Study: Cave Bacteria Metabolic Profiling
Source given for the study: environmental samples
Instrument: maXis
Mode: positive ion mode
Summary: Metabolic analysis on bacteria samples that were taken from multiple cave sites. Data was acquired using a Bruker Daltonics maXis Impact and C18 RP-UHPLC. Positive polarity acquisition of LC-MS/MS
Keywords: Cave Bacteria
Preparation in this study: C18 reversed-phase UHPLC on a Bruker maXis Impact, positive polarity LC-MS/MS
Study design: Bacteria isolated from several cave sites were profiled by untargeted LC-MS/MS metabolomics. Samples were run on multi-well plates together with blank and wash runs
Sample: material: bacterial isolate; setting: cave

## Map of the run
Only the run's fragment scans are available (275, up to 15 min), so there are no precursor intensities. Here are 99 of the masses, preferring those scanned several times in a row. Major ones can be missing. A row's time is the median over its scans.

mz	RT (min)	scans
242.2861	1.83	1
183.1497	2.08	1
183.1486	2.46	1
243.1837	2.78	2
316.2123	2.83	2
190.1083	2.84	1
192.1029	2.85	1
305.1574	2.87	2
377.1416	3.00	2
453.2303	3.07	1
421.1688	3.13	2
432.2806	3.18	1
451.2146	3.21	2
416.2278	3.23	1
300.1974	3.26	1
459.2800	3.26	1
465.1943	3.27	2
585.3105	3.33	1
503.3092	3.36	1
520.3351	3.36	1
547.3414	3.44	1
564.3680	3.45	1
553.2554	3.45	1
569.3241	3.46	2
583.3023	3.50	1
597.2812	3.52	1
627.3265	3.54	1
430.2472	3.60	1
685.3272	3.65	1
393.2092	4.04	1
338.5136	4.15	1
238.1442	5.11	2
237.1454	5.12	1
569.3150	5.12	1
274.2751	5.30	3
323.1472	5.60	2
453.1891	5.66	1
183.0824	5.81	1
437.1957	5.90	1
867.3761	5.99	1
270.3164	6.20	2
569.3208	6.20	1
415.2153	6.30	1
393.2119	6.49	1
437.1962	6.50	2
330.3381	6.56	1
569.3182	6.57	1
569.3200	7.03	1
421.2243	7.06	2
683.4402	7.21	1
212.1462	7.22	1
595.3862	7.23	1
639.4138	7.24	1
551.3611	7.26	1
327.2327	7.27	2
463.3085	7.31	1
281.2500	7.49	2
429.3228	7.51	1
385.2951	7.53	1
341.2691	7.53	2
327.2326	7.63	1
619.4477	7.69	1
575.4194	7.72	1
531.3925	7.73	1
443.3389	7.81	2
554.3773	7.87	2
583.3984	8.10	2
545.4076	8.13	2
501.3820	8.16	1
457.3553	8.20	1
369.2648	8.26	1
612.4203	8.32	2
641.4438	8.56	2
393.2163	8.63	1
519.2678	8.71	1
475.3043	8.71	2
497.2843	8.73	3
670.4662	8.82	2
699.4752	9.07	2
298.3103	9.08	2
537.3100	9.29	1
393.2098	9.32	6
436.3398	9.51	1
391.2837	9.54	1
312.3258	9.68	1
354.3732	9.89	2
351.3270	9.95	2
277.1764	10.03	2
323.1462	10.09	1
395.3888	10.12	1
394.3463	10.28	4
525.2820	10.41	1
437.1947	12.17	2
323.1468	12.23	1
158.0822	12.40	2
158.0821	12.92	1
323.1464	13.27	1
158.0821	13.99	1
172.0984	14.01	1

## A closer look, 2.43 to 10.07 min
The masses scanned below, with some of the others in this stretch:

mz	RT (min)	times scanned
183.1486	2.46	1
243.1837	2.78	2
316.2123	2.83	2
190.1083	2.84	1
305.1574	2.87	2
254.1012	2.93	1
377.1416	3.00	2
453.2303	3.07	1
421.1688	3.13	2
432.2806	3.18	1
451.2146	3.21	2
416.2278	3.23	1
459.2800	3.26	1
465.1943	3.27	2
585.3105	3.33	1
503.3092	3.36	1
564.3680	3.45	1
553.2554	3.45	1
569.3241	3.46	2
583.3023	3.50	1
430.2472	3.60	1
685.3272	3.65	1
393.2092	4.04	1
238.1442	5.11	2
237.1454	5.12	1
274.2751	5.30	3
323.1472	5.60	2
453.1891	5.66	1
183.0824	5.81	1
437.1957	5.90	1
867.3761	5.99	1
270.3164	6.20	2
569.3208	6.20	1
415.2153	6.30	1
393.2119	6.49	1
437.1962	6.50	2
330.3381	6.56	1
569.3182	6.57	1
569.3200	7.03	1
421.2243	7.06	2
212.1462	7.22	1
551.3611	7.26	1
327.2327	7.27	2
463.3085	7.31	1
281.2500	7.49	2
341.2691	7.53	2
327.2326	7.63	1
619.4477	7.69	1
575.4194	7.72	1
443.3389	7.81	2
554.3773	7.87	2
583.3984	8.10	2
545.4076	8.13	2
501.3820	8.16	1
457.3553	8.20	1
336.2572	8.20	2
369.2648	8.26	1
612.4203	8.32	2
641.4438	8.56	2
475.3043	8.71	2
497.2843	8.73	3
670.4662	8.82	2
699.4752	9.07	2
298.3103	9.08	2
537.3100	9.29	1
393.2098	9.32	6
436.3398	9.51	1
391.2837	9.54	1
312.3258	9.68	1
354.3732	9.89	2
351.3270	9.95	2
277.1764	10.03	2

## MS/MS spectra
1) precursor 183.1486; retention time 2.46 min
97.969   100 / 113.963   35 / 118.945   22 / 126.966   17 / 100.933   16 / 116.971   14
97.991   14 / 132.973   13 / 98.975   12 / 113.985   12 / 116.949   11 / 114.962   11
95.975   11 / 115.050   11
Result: No confident formula. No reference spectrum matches.

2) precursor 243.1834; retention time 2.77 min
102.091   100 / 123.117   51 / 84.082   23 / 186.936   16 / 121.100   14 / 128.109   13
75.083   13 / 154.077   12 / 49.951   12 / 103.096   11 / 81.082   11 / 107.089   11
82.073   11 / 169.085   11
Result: Low-mass fragments fit 84.082 C5H10N+. No confident formula. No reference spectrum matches.

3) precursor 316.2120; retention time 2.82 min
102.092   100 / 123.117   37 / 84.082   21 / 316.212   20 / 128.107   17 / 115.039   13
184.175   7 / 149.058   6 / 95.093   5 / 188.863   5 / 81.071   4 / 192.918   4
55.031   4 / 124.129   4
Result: Tentative composition C16H30NO5+.
Candidates for C16H29NO5 [M+H]+, with the chance of each: COC(=O)CCC(=O)OCCN1C(C)(C)CC(O)CC1(C)C, p=0.38 | something else, p=0.62
Fragment ions: 81.071 = C6H9+ | 84.082 = C5H10N+ | 102.092 = C5H12NO+ | 115.039 = C5H7O3+ | 123.117 = C9H15+ (C7H15NO5 lost) | 128.107 = C7H14NO+ (C9H16O4 lost) | 316.212 = C16H30NO5+ (precursor)

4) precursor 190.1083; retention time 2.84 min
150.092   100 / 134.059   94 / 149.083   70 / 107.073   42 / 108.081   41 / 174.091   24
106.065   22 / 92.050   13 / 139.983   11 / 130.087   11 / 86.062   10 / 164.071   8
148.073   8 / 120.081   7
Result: Tentative composition C9H12N5+. The call may need more than this one scan.
Fragment ions: 92.050 = C6H6N+ (C3H6N4 lost) | 106.065 = C7H8N+ (C2H4N4 lost) | 108.081 = C7H10N+ (C2H2N4 lost) | 149.083 = C7H9N4+ (C2H3N lost)

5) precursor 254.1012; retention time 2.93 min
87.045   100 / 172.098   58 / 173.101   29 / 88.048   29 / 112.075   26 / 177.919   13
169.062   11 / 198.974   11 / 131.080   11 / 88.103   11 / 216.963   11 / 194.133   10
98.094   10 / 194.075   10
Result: Low-mass fragments fit 87.045 C4H7O2+. Formula candidates: C12H16NO5+, score 0.20. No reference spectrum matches.

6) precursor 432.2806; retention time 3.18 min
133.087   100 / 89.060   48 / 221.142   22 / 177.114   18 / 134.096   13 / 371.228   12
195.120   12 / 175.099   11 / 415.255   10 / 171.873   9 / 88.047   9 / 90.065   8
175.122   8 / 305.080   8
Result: Tentative composition C18H42NO10+.
Fragment ions: 89.060 = C4H9O2+ | 133.087 = C6H13O3+ | 134.096 = C9H12N+ | 371.228 = C16H35O9+ (C2H7NO lost) | 415.255 = C18H39O10+ (NH3 lost)

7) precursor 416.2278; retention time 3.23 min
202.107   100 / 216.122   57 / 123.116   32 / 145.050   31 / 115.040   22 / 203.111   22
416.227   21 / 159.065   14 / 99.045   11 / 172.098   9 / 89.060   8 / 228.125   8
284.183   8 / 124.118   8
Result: C20H34NO8+; most likely C20H33NO8 as [M+H]+. No structure assigned.
Fragment ions: 89.060 = C4H9O2+ | 99.045 = C5H7O2+ | 115.040 = C5H7O3+ | 123.116 = C9H15+ | 145.050 = C6H9O4+ | 159.065 = C7H11O4+ | 202.107 = C9H16NO4+ | 216.122 = C10H18NO4+ | 228.125 = C11H18NO4+ (C9H16O4 lost) | 284.183 = C15H26NO4+ (C5H8O4 lost) | 416.227 = C20H34NO8+ (precursor)

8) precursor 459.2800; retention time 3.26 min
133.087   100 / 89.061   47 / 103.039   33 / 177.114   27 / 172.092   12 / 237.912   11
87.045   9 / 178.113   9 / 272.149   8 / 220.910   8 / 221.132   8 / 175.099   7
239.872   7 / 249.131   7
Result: Likely decaethylene glycol, OCCOCCOCCOCCOCCOCCOCCOCCOCCOCCO (C20H42O11, [M+H]+). Class: Organooxygen compounds.
Candidates for C20H42O11 [M+H]+, with the chance of each: decaethylene glycol, OCCOCCOCCOCCOCCOCCOCCOCCOCCOCCO, p=0.83 | something else, p=0.17
Fragment ions: 87.045 = C4H7O2+ | 89.061 = C4H9O2+ from *CCOCCO | 103.039 = C4H7O3+ | 133.087 = C6H13O3+ from *CCOCCOCCO | 175.099 = C8H15O4+ | 177.114 = C8H17O4+ from *CCOCCOCCOCCO | 221.132 = C17H17+ | 249.131 = C11H21O6+

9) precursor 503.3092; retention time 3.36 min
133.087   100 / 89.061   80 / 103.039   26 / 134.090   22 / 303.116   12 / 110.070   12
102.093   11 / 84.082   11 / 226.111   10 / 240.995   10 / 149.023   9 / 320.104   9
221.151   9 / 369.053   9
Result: Low-mass fragments fit 89.061 C4H9O2+, 84.082 C5H10N+. No confident formula. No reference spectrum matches.

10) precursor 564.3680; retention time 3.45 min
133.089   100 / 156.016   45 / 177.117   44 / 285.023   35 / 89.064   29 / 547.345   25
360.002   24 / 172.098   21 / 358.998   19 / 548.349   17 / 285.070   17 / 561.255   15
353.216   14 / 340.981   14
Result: Losses from the precursor: NH3 to 547.345. No confident formula. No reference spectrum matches.

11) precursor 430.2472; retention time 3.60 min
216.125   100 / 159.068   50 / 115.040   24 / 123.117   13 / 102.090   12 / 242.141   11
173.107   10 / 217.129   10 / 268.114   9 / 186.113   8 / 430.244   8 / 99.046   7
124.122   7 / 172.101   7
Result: Likely COC(=O)CCC(=O)OCCN1C(C)(C)CC(OC(=O)CCC(=O)OC)CC1(C)C (C21H35NO8, [M+H]+).
Candidates for C21H35NO8 [M+H]+, with the chance of each: COC(=O)CCC(=O)OCCN1C(C)(C)CC(OC(=O)CCC(=O)OC)CC1(C)C, p=0.72 | something else, p=0.28
Fragment ions: 99.046 = C5H7O2+ | 102.090 = C5H12NO+ | 115.040 = C5H7O3+ from *C(=O)CCC(=O)OC | 123.117 = C9H15+ | 186.113 = C9H16NO3+ | 216.125 = C10H18NO4+ | 242.141 = C12H20NO4+ (C9H16O4 lost) | 430.244 = C21H36NO8+ (precursor)

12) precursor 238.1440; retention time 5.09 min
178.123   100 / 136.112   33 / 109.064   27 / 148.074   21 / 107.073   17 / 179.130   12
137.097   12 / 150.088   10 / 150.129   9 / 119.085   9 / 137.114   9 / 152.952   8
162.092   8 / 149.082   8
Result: Tentative composition C13H20NO3+.
Fragment ions: 109.064 = C7H9O+ (C6H11NO2 lost) | 119.085 = C9H11+ (C4H9NO3 lost) | 136.112 = C9H14N+ (C4H6O3 lost) | 137.097 = C9H13O+ (C4H7NO2 lost) | 148.074 = C9H10NO+ (C4H10O2 lost) | 150.129 = C10H16N+ (C3H4O3 lost) | 162.092 = C10H12NO+ (C3H8O2 lost) | 178.123 = C11H16NO+ (C2H4O2 lost)

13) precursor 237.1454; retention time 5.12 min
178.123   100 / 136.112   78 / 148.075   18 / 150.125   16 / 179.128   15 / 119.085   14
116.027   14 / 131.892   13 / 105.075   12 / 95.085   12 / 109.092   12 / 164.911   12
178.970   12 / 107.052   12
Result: No confident formula. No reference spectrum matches.

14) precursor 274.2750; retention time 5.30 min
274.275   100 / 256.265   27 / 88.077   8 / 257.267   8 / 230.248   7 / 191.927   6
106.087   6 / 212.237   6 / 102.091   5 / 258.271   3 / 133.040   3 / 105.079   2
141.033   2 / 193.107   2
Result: Tentative composition C16H36NO2+.
Candidates, with the chance of each: Palmitic acid, CCCCCCCCCCCCCCCC(=O)O as [M+NH4]+, p=0.24 | Lauryldiethanolamine, CCCCCCCCCCCCN(CCO)CCO as [M+H]+, p=0.12 | something else, p=0.64
Fragment ions: 88.077 = C4H10NO+ (C12H26O lost) | 102.091 = C5H12NO+ (C11H24O lost) | 106.087 = C4H12NO2+ (C12H24 lost) | 212.237 = C14H30N+ (C2H6O2 lost) | 230.248 = C14H32NO+ (C2H4O lost) | 256.265 = C16H34NO+ (H2O lost) | 274.275 = C16H36NO2+ (precursor)

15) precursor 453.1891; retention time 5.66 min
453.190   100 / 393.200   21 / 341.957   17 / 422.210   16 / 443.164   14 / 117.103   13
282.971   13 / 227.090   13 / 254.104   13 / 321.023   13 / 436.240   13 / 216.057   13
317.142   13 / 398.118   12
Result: Tentative composition C24H30NaO7+. This ion alone may not settle the call. Some main peaks are unassigned, so the spectrum may be mixed.

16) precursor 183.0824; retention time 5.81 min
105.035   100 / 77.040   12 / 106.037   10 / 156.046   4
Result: Likely Benzophenone, O=C(c1ccccc1)c1ccccc1 (C13H10O, [M+H]+). Class: Benzene and substituted derivatives. This scan alone may not settle the call.
Candidates for C13H10O [M+H]+, with the chance of each: Benzophenone, O=C(c1ccccc1)c1ccccc1, p=0.78 | something else, p=0.22
Fragment ions: 77.040 = C6H5+ phenyl | 105.035 = C7H5O+ benzoyl

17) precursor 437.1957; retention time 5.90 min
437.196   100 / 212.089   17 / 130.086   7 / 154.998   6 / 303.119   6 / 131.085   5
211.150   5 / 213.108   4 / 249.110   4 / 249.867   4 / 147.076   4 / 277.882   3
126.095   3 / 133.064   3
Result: Tentative composition C24H30NaO6+. This ion alone may not settle the call.

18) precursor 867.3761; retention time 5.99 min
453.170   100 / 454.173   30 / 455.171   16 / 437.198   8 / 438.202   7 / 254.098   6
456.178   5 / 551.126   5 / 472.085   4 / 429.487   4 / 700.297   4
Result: Tentative composition C46H52N8NaO8+. This ion alone may not settle the call.

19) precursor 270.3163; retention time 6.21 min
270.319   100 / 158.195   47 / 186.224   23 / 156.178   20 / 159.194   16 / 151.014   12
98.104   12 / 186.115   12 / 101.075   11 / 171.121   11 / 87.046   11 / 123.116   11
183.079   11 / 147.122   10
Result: Tentative composition C18H40N+. This scan alone may not settle the call. Some main peaks are unassigned, so the spectrum may be mixed.

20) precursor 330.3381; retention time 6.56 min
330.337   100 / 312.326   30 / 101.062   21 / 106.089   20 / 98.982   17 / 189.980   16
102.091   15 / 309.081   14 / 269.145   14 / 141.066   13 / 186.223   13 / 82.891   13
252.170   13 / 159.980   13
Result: Tentative composition C20H44NO2+. Some main peaks are unassigned, so the spectrum may be mixed.

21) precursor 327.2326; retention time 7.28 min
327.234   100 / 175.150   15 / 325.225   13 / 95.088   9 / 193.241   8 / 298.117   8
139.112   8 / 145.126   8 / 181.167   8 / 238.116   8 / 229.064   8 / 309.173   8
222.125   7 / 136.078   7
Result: Tentative composition C22H31O2+. This scan alone may not settle the call.

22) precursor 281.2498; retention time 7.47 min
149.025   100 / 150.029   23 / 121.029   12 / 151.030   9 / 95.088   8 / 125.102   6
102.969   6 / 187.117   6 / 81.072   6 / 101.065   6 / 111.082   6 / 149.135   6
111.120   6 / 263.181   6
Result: Tentative composition C18H33O2+. This scan alone may not settle the call. Some main peaks are unassigned, so the spectrum may be mixed.

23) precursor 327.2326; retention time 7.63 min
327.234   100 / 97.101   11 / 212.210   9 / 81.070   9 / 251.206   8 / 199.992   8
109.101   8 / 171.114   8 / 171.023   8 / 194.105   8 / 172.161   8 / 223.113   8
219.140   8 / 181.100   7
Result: Tentative composition C20H32NaO2+. This ion alone may not settle the call.

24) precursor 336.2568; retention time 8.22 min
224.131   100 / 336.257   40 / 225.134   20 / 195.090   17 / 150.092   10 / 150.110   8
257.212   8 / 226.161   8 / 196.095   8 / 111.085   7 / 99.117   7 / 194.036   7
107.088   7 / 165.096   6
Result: Tentative composition C20H34NO3+. This scan alone may not settle the call. Some main peaks are unassigned, so the spectrum may be mixed.

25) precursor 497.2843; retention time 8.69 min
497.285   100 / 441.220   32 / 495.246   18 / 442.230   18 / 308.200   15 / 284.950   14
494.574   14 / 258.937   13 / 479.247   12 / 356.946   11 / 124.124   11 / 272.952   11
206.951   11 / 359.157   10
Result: Tentative composition C28H43NaO4P+. This ion alone may not settle the call.

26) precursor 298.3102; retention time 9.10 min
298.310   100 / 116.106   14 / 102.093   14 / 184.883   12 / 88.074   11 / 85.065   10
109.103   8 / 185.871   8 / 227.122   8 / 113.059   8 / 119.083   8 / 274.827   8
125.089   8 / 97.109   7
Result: Tentative composition C19H40NO+.

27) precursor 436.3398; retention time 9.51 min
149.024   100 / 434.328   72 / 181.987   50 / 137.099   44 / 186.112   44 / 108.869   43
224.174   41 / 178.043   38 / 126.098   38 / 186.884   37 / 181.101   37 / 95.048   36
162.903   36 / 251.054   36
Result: Tentative composition C26H46NO4+. This scan alone may not settle the call. Some main peaks are unassigned, so the spectrum may be mixed.

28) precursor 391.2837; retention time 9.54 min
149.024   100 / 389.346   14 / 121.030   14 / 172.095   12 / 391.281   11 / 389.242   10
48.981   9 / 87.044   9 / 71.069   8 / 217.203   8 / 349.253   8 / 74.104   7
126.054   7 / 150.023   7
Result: C24H39O4+; most likely C24H38O4 as [M+H]+. No structure assigned. Class: Benzene and substituted derivatives.
Candidates for C24H38O4 [M+H]+, with the chance of each: 2-O-(3-methylbutyl) 1-O-undecyl benzene-1,2-dicarboxylate, CCCCCCCCCCCOC(=O)c1ccccc1C(=O)OCCC(C)C, p=0.08 | 2-hexadecoxycarbonylbenzoic acid, CCCCCCCCCCCCCCCCOC(=O)c1ccccc1C(=O)O, p=0.06 | Dioctyl Phthalate, CCCCCCCCOC(=O)c1ccccc1C(=O)OCCCCCCCC, p=0.05 | something else, p=0.81
Fragment ions: 87.044 = C4H7O2+ | 121.030 = C7H5O2+ | 149.024 = C8H5O3+ | 391.281 = C24H39O4+ (precursor)

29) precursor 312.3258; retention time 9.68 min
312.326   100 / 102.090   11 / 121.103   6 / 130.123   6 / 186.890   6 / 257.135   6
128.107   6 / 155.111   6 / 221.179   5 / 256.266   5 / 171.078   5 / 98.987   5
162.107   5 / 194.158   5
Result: Tentative composition C20H42NO+. This scan alone may not settle the call.

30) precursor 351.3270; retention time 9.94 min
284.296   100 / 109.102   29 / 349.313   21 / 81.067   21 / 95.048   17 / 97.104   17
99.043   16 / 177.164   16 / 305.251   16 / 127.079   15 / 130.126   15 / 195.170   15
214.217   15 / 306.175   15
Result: Low-mass fragments fit 109.102 C8H13+. No confident formula. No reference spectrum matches.

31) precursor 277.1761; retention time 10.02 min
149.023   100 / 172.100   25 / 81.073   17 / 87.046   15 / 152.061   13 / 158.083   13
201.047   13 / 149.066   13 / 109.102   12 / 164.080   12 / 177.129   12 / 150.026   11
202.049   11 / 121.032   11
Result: Tentative composition C12H25N2O5+. The call may need more than this one scan.
Fragment ions: 87.046 = C4H7O2+ (C8H18N2O3 lost) | 109.102 = C8H13+ (C4H12N2O5 lost) | 149.023 = C8H5O3+ | 158.083 = C7H12NO3+ (C5H13NO2 lost)

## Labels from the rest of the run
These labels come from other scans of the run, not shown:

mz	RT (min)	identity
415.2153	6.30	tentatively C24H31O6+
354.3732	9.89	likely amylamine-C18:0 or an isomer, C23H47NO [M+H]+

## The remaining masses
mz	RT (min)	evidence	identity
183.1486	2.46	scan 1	no label
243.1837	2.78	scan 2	no label
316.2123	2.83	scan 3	tentatively C16H30NO5+
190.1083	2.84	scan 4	tentatively C9H12N5+
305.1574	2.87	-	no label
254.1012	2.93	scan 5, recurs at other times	no label (perhaps background, or a peak's tail)
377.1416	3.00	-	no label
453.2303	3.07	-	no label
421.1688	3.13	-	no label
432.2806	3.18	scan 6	tentatively C18H42NO10+
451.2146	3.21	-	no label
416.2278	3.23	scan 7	probably C20H33NO8 [M+H]+
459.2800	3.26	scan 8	likely decaethylene glycol, C20H42O11 [M+H]+, usually a lab contaminant
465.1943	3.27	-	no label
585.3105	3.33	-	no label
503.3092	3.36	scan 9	no label
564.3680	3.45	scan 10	no label
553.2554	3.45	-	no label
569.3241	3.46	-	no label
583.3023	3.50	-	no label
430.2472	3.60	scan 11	likely COC(=O)CCC(=O)OCCN1C(C)(C)CC(OC(=O)CCC(=O)OC)CC1(C)C, C21H35NO8 [M+H]+, usually a lab contaminant
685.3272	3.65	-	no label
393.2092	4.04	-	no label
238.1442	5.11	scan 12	tentatively C13H20NO3+
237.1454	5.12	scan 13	no label
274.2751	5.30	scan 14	tentatively C16H36NO2+
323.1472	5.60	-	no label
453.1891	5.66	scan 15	tentatively C24H30NaO7+ (the spectrum may be mixed)
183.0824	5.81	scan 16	likely Benzophenone, C13H10O [M+H]+, usually a lab contaminant
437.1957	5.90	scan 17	tentatively C24H30NaO6+
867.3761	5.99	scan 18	tentatively C46H52N8NaO8+
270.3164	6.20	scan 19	tentatively C18H40N+ (the spectrum may be mixed)
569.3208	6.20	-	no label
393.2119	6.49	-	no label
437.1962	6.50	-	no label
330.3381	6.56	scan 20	tentatively C20H44NO2+ (the spectrum may be mixed)
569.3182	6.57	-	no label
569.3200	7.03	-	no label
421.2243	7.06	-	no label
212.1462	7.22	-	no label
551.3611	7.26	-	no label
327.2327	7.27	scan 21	tentatively C22H31O2+
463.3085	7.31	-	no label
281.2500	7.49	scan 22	tentatively C18H33O2+ (the spectrum may be mixed)
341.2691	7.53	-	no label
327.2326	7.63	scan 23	tentatively C20H32NaO2+
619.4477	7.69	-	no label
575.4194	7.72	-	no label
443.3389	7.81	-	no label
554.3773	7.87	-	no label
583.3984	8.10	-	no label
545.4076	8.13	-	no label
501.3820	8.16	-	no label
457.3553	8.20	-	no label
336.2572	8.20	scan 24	tentatively C20H34NO3+ (the spectrum may be mixed)
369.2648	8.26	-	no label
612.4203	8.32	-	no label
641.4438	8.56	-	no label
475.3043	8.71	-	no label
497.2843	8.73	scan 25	tentatively C28H43NaO4P+
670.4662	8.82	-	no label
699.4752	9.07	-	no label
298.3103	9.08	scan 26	tentatively C19H40NO+
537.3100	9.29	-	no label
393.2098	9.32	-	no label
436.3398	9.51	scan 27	tentatively C26H46NO4+ (the spectrum may be mixed)
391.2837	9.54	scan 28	probably C24H38O4 [M+H]+
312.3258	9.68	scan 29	tentatively C20H42NO+
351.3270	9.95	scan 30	no label
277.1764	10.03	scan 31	tentatively C12H25N2O5+